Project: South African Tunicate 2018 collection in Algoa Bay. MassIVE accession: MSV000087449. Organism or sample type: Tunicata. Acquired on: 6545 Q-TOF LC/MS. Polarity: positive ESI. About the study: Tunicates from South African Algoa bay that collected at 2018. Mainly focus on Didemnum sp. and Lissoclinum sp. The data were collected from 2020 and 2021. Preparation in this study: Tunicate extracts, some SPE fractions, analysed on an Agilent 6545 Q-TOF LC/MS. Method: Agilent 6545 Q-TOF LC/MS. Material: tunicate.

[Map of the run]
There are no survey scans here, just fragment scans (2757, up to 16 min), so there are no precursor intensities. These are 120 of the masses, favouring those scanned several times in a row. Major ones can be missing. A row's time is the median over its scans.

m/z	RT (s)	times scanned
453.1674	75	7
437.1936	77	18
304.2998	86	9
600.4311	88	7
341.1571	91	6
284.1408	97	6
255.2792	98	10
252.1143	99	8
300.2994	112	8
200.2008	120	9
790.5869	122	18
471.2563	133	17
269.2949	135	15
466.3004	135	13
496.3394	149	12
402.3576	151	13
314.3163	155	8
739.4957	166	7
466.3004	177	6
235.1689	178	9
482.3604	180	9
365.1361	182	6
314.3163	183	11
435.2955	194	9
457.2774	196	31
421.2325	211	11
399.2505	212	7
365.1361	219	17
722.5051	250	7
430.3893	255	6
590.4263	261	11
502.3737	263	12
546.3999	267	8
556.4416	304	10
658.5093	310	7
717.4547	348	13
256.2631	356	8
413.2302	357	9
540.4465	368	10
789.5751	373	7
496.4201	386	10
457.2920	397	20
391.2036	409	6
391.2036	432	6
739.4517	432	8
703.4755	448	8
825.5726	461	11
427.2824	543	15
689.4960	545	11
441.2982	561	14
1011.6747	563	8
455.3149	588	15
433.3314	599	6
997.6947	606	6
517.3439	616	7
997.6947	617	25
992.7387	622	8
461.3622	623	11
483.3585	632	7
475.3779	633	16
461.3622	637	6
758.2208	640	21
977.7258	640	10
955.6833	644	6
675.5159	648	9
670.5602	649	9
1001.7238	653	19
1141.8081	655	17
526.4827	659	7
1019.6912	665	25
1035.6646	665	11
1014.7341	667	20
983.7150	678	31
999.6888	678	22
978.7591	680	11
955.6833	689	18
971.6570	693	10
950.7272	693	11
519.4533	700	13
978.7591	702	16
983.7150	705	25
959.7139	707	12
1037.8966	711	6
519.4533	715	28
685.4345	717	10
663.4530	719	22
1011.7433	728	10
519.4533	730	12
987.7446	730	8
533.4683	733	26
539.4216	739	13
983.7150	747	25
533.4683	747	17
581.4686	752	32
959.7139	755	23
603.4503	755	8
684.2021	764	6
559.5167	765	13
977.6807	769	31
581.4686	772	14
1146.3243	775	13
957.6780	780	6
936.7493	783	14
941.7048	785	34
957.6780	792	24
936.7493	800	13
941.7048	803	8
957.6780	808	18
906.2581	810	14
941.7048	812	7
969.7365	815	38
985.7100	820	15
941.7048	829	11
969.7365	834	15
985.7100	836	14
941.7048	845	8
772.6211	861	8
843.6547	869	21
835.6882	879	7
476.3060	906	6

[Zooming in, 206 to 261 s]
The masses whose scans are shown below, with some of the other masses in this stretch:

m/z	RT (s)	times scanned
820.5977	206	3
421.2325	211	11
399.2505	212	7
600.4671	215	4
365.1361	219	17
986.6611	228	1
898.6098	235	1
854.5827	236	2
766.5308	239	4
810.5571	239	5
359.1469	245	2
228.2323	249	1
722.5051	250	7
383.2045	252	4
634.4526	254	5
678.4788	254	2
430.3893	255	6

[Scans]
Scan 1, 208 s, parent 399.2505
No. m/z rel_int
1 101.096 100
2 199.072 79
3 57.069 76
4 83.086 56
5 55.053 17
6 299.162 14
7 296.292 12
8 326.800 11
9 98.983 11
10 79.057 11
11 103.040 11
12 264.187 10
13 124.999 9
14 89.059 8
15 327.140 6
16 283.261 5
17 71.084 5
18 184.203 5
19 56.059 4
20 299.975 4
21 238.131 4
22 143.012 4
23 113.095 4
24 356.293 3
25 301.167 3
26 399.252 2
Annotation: Tentative: Tri(butoxyethyl)phosphate (C18H39O7P, [M+H]+), CCCCOCCOP(=O)(OCCOCCCC)OCCOCCCC, or a close isomer. Belongs to Organic acids and derivatives / Organic phosphoric acids and derivatives.
Annotated peaks: 55.053 = C4H7+; 57.069 = C4H9+; 83.086 = C6H11+; 89.059 = C4H9O2+; 101.096 = C6H13O+; 199.072 = C6H16O5P+; 299.162 = C12H28O6P+ (loss of C6H12O); 399.252 = C18H40O7P+ (precursor)

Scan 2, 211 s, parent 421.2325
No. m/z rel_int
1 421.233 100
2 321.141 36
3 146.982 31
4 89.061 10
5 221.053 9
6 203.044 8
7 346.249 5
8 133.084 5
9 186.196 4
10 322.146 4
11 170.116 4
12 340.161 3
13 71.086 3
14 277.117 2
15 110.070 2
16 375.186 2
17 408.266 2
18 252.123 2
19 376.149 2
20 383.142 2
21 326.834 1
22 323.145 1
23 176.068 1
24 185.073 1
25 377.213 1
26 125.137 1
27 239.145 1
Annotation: Appears at about the same time as scan 1, and the two masses fit one molecule, C18H39O7P, as [M+H]+ there and [M+Na]+ here. The ion is then C18H39NaO7P+.

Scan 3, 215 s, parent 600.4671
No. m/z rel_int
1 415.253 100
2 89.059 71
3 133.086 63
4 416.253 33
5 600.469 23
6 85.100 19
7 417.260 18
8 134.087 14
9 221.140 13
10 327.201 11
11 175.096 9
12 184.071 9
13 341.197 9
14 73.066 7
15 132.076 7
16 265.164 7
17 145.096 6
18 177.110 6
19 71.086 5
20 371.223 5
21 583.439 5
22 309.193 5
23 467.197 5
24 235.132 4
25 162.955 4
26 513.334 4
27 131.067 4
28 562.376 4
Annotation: [M+NH4]+ of C30H62O10; a weak lead is Polidocanol, CCCCCCCCCCCCOCCOCCOCCOCCOCCOCCOCCOCCOCCO or something close to it. (p = 0.69). Likely class: Organooxygen compounds.
Annotated peaks: 71.086 = C5H11+; 85.100 = C6H13+; 89.059 = C4H9O2+; 133.086 = C6H13O3+; 175.096 = C8H15O4+; 221.140 = C13H19NO2+•; 235.132 = C14H19O3+; 265.164 = C12H25O6+; 327.201 = C14H31O8+; 415.253 = C18H39O10+ (loss of C12H27N); 583.439 = C30H63O10+ (loss of NH3); 600.469 = C30H66NO10+ (precursor)

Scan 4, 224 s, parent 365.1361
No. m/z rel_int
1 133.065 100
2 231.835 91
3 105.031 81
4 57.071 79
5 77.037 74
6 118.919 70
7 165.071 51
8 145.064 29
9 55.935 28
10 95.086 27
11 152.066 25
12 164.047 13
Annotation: Best ion formula, uncertain: C20H22NaO5+. (p = 0.81).
Ranked candidates for C20H22O5 [M+Na]+: 2-(2-benzoyloxypropoxy)propyl benzoate, CC(COC(=O)c1ccccc1)OCC(C)OC(=O)c1ccccc1, p=0.14; none of these, p=0.86
Annotated peaks: 57.071 = C4H9+; 95.086 = C7H11+; 105.031 = C5H6NaO+; 133.065 = C9H9O+; 145.064 = C10H9O+; 164.047 = C9H8O3+•

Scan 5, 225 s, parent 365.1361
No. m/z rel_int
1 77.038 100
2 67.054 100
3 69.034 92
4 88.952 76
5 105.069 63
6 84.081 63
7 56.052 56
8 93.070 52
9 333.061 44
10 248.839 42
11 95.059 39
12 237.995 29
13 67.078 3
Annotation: By mass alone: 93.070 C7H9+, 84.081 C5H10N+, 77.038 C6H5+, 69.034 C4H5O+, 67.054 C5H7+. Often a marker: 84.081 (lysine or pipecolate immonium); isomers are possible. Candidate ion formulas, none certain: C18H25N2O2S2+, score 0.12. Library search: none.

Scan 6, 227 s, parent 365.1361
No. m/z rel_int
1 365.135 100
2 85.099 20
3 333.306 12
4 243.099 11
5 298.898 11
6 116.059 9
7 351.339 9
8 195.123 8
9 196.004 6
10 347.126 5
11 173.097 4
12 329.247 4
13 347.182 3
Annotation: Best ion formula, uncertain: C20H22NaO5+. A better scan would help confirm this.

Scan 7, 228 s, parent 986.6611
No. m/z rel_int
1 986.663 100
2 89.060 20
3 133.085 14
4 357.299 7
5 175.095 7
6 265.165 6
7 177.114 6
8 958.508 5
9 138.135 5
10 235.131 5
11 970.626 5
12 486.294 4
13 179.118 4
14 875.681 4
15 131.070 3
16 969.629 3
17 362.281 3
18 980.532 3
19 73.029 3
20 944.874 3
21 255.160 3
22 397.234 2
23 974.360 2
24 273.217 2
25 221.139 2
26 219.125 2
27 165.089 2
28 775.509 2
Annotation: By mass alone: 131.070 C6H11O3+, 89.060 C4H9O2+, 73.029 C3H5O2+. Often a marker: 89.060 (polyethylene glycol unit); isomers are possible. No formula scored well. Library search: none.

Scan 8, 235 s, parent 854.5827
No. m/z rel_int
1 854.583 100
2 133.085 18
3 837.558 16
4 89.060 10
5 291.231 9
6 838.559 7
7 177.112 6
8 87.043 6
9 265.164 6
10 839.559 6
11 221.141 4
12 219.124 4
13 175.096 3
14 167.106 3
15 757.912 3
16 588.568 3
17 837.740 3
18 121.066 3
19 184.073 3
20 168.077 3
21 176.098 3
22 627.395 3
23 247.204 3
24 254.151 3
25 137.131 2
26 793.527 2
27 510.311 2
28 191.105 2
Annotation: Best ion formula, uncertain: C43H84NO15+. (p = 0.75).
Annotated peaks: 87.043 = C4H7O2+; 89.060 = C4H9O2+; 133.085 = C6H13O3+; 167.106 = C10H15O2+; 168.077 = C9H12O3+•; 175.096 = C8H15O4+; 177.112 = C8H17O4+; 219.124 = C10H19O5+; 221.141 = C13H19NO2+•; 247.204 = C17H27O+; 254.151 = C14H22O4+•; 265.164 = C12H25O6+; 291.231 = C19H31O2+; 588.568 = C39H74NO2+; 627.395 = C30H59O13+; 793.527 = C41H77O14+ (loss of C2H7NO); 837.558 = C43H81O15+ (loss of NH3); 854.583 = C43H84NO15+ (precursor)

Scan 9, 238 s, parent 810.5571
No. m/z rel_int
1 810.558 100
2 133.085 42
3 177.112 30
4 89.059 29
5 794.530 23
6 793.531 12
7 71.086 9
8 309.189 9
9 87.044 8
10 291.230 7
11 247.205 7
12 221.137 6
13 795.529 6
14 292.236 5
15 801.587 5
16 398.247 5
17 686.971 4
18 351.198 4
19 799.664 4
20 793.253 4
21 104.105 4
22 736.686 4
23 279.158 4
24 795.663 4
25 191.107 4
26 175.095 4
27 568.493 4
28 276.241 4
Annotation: Best ion formula, uncertain: C41H80NO14+. (p = 0.84).
Annotated peaks: 71.086 = C5H11+; 87.044 = C4H7O2+; 89.059 = C4H9O2+; 133.085 = C6H13O3+; 175.095 = C8H15O4+; 177.112 = C8H17O4+; 191.107 = C12H15O2+; 221.137 = C10H21O5+; 247.205 = C17H27O+; 279.158 = C16H23O4+; 291.230 = C19H31O2+; 309.189 = C14H29O7+; 351.198 = C26H25N+•; 398.247 = C28H32NO+; 568.493 = C34H66NO5+; 793.531 = C41H77O14+ (loss of NH3); 794.530 = C40H76NO14+ (loss of CH4); 810.558 = C41H80NO14+ (precursor)

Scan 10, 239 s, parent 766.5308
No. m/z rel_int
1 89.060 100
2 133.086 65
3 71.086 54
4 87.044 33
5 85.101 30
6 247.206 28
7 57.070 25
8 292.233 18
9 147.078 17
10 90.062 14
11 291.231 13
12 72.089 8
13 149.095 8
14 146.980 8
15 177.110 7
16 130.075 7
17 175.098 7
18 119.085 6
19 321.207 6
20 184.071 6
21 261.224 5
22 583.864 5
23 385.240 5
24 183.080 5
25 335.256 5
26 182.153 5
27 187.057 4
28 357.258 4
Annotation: [M+NH4]+ of C39H72O13; a weak lead is CCCCCCCCCc1ccc(OCCOCCOCCOCCOCCOCCOCCOCCOCCOCCOCCOCCO)cc1 or something close to it. (p = 0.52). Likely class: Phenol ethers.
Ranked candidates for C39H72O13 [M+NH4]+: CCCCCCCCCc1ccc(OCCOCCOCCOCCOCCOCCOCCOCCOCCOCCOCCOCCO)cc1, p=0.34; CCCCCCC(C)(C)c1ccc(OCCOCCOCCOCCOCCOCCOCCOCCOCCOCCOCCOCCO)cc1, p=0.10; CCC(C)CCC(CC)c1ccc(OCCOCCOCCOCCOCCOCCOCCOCCOCCOCCOCCOCCO)cc1, p=0.06; CCCCC(CCCC)c1ccc(OCCOCCOCCOCCOCCOCCOCCOCCOCCOCCOCCOCCO)cc1, p=0.03; none of these, p=0.47
Annotated peaks: 57.070 = C4H9+; 71.086 = C5H11+; 85.101 = C6H13+; 87.044 = C4H7O2+; 89.060 = C4H9O2+; 119.085 = C9H11+; 133.086 = C6H13O3+; 149.095 = C10H13O+; 183.080 = C13H11O+; 247.206 = C17H27O+; 291.231 = C19H31O2+; 321.207 = C19H29O4+; 357.258 = C27H33+

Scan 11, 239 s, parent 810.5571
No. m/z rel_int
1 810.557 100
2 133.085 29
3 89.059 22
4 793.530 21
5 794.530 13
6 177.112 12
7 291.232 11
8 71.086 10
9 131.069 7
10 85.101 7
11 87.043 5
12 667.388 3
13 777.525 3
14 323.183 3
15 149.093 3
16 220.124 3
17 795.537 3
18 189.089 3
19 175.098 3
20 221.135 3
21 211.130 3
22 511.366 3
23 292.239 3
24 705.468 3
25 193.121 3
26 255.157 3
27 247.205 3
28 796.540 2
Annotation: [M+NH4]+ of C41H76O14; a weak lead is CCCCCCCCCc1ccc(OCCOCCOCCOCCOCCOCCOCCOCCOCCOCCOCCOCCOCCO)cc1 or something close to it. (p = 0.50).
Ranked candidates for C41H76O14 [M+NH4]+: CCCCCCCCCc1ccc(OCCOCCOCCOCCOCCOCCOCCOCCOCCOCCOCCOCCOCCO)cc1, p=0.45; none of these, p=0.55
Annotated peaks: 71.086 = C5H11+; 85.101 = C6H13+; 89.059 = C4H9O2+; 133.085 = C6H13O3+; 177.112 = C8H17O4+; 220.124 = C17H16+•; 247.205 = C17H27O+; 291.232 = C19H31O2+; 667.388 = C32H59O14+ (loss of C9H21N); 777.525 = C40H75NO13+•; 793.530 = C41H77O14+ (loss of NH3); 796.540 = C40H78NO14+ (loss of CH2); 810.557 = C41H80NO14+ (precursor)

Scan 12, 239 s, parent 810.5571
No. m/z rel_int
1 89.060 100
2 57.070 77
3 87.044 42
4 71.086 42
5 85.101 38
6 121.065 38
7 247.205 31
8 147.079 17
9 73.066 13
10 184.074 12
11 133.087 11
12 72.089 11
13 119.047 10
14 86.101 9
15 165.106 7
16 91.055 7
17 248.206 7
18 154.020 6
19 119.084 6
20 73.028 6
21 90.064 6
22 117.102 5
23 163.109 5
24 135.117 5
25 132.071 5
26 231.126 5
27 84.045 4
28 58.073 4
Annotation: [M+NH4]+ of C41H76O14; a weak lead is CCCCCCCCCc1ccc(OCCOCCOCCOCCOCCOCCOCCOCCOCCOCCOCCOCCOCCO)cc1 or something close to it. (p = 0.51).
Ranked candidates for C41H76O14 [M+NH4]+: CCCCCCCCCc1ccc(OCCOCCOCCOCCOCCOCCOCCOCCOCCOCCOCCOCCOCCO)cc1, p=0.36; none of these, p=0.64
Annotated peaks: 57.070 = C4H9+; 71.086 = C5H11+; 73.028 = C3H5O2+; 85.101 = C6H13+; 87.044 = C4H7O2+; 89.060 = C4H9O2+; 121.065 = C8H9O+; 133.087 = C6H13O3+; 135.117 = C10H15+; 247.205 = C17H27O+

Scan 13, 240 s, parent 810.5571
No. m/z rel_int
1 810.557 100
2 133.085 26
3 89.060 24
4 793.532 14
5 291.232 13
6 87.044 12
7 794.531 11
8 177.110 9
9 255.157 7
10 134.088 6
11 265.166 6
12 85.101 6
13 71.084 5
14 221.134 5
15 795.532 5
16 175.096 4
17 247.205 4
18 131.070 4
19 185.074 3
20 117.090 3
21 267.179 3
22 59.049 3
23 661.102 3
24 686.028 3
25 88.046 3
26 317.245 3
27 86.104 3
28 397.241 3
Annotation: Best ion formula, uncertain: C41H80NO14+. (p = 0.77).
Annotated peaks: 59.049 = C3H7O+; 85.101 = C6H13+; 87.044 = C4H7O2+; 89.060 = C4H9O2+; 131.070 = C6H11O3+; 133.085 = C6H13O3+; 175.096 = C8H15O4+; 247.205 = C17H27O+; 265.166 = C15H23NO3+•; 267.179 = C12H27O6+; 291.232 = C19H31O2+; 397.241 = C18H37O9+; 793.532 = C41H77O14+ (loss of NH3); 810.557 = C41H80NO14+ (precursor)

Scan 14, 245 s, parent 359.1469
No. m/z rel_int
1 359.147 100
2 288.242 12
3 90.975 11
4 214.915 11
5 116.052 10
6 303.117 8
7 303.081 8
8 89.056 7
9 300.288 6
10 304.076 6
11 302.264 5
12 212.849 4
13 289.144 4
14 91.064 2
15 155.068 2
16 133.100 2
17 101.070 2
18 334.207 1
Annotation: Best ion formula, uncertain: C18H24NaO6+. A better scan would help confirm this.

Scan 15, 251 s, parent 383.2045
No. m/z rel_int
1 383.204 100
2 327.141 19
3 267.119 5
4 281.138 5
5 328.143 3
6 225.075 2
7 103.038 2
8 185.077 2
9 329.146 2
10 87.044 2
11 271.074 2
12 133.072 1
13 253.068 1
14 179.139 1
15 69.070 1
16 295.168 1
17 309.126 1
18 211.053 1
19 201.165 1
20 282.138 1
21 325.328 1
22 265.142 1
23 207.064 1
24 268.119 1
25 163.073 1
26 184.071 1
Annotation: Tentatively Tributyl citrate, CCCCOC(=O)CC(O)(CC(=O)OCCCC)C(=O)OCCCC (C18H32O7, [M+Na]+). A better scan would help confirm this. (p = 0.51).
Ranked candidates for C18H32O7 [M+Na]+: Tributyl citrate, CCCCOC(=O)CC(O)(CC(=O)OCCCC)C(=O)OCCCC, p=0.51; C#CCOCCOCCOCCOCCOCCC(=O)OC(C)(C)C, p=0.06; tris(2-methylpropyl) 2-hydroxypropane-1,2,3-tricarboxylate, CC(C)COC(=O)CC(O)(CC(=O)OCC(C)C)C(=O)OCC(C)C, p=0.03; tributan-2-yl 2-hydroxypropane-1,2,3-tricarboxylate, CCC(C)OC(=O)CC(O)(CC(=O)OC(C)CC)C(=O)OC(C)CC, p=0.03; none of these, p=0.37
Annotated peaks: 69.070 = C5H9+; 87.044 = C4H7O2+; 103.038 = C4H7O3+; 207.064 = C9H12NaO4+ (loss of C9H20O3); 253.068 = C10H14NaO6+ (loss of C8H18O); 265.142 = C13H22NaO4+ (loss of C5H10O3); 267.119 = C12H20NaO5+ (loss of C6H12O2); 281.138 = C15H21O5+; 327.141 = C14H24NaO7+ (loss of C4H8); 383.204 = C18H32NaO7+ (precursor)

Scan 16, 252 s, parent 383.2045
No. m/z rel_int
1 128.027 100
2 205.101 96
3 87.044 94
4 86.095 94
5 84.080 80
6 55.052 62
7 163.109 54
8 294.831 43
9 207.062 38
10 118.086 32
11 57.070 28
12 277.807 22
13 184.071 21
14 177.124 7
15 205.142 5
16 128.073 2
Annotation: By mass alone: 118.086 C5H12NO2+, 87.044 C4H7O2+, 86.095 C5H12N+, 84.080 C5H10N+, 57.070 C4H9+. Often a marker: 84.080 (lysine or pipecolate immonium); isomers are possible. No formula scored well. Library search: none.

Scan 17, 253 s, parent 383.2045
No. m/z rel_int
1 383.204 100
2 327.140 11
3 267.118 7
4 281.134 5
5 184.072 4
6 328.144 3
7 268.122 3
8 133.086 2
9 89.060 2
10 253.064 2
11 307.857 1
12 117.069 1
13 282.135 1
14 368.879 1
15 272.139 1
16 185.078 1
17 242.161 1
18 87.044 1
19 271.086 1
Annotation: Neutral losses: C4H8 to 327.140. By mass alone: 133.086 C6H13O3+, 117.069 C9H9+, 89.060 C4H9O2+, 87.044 C4H7O2+. No formula scored well. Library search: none.

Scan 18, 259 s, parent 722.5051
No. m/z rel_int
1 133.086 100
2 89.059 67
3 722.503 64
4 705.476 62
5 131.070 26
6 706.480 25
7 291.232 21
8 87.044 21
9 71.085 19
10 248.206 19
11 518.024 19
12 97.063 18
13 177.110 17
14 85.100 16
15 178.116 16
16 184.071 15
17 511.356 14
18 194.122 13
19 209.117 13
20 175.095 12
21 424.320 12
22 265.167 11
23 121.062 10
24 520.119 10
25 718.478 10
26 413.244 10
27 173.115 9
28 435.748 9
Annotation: Best ion formula, uncertain: C37H72NO12+. (p = 0.68).
Ranked candidates for C37H68O12 [M+NH4]+: CCCCCCCCCc1ccc(OCCOCCOCCOCCOCCOCCOCCOCCOCCOCCOCCO)cc1, p=0.20; none of these, p=0.80
Annotated peaks: 71.085 = C5H11+; 87.044 = C4H7O2+; 89.059 = C4H9O2+; 131.070 = C6H11O3+; 133.086 = C6H13O3+; 209.117 = C12H17O3+; 265.167 = C15H23NO3+•; 291.232 = C19H31O2+; 424.320 = C25H44O5+•; 705.476 = C37H69O12+ (loss of NH3); 722.503 = C37H72NO12+ (precursor)

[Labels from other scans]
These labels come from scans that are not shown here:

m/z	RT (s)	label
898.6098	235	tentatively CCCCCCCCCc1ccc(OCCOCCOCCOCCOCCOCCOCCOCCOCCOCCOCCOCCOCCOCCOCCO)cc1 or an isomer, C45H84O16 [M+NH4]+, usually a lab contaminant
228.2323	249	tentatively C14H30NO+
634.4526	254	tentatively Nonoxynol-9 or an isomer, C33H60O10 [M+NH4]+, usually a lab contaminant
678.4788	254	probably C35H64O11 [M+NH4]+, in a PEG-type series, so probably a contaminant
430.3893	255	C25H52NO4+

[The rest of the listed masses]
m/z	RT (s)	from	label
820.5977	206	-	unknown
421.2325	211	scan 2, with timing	probably [M+Na]+ of the molecule that gives 399.2505 (tentatively Tri(butoxyethyl)phosphate or an isomer), usually a lab contaminant
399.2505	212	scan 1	tentatively Tri(butoxyethyl)phosphate or an isomer, C18H39O7P [M+H]+, usually a lab contaminant
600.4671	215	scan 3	tentatively Polidocanol or an isomer, C30H62O10 [M+NH4]+, usually a lab contaminant
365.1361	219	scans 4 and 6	tentatively C20H22NaO5+
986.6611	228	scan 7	unknown
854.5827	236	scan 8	tentatively C43H84NO15+, in a PEG-type series, so probably a contaminant
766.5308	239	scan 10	tentatively CCCCCCCCCc1ccc(OCCOCCOCCOCCOCCOCCOCCOCCOCCOCCOCCOCCO)cc1 or an isomer, C39H72O13 [M+NH4]+, usually a lab contaminant
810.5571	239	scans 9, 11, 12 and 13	tentatively CCCCCCCCCc1ccc(OCCOCCOCCOCCOCCOCCOCCOCCOCCOCCOCCOCCOCCO)cc1 or an isomer, C41H76O14 [M+NH4]+, usually a lab contaminant
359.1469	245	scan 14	tentatively C18H24NaO6+
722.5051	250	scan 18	tentatively C37H72NO12+, in a PEG-type series, so probably a contaminant
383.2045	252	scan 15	tentatively Tributyl citrate, C18H32O7 [M+Na]+, usually a lab contaminant

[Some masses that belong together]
- At 212 s, 2 masses probably come from one molecule, tentatively Tri(butoxyethyl)phosphate or an isomer (C18H39O7P), usually a lab contaminant: 399.2505 [M+H]+ and 421.2325 [M+Na]+.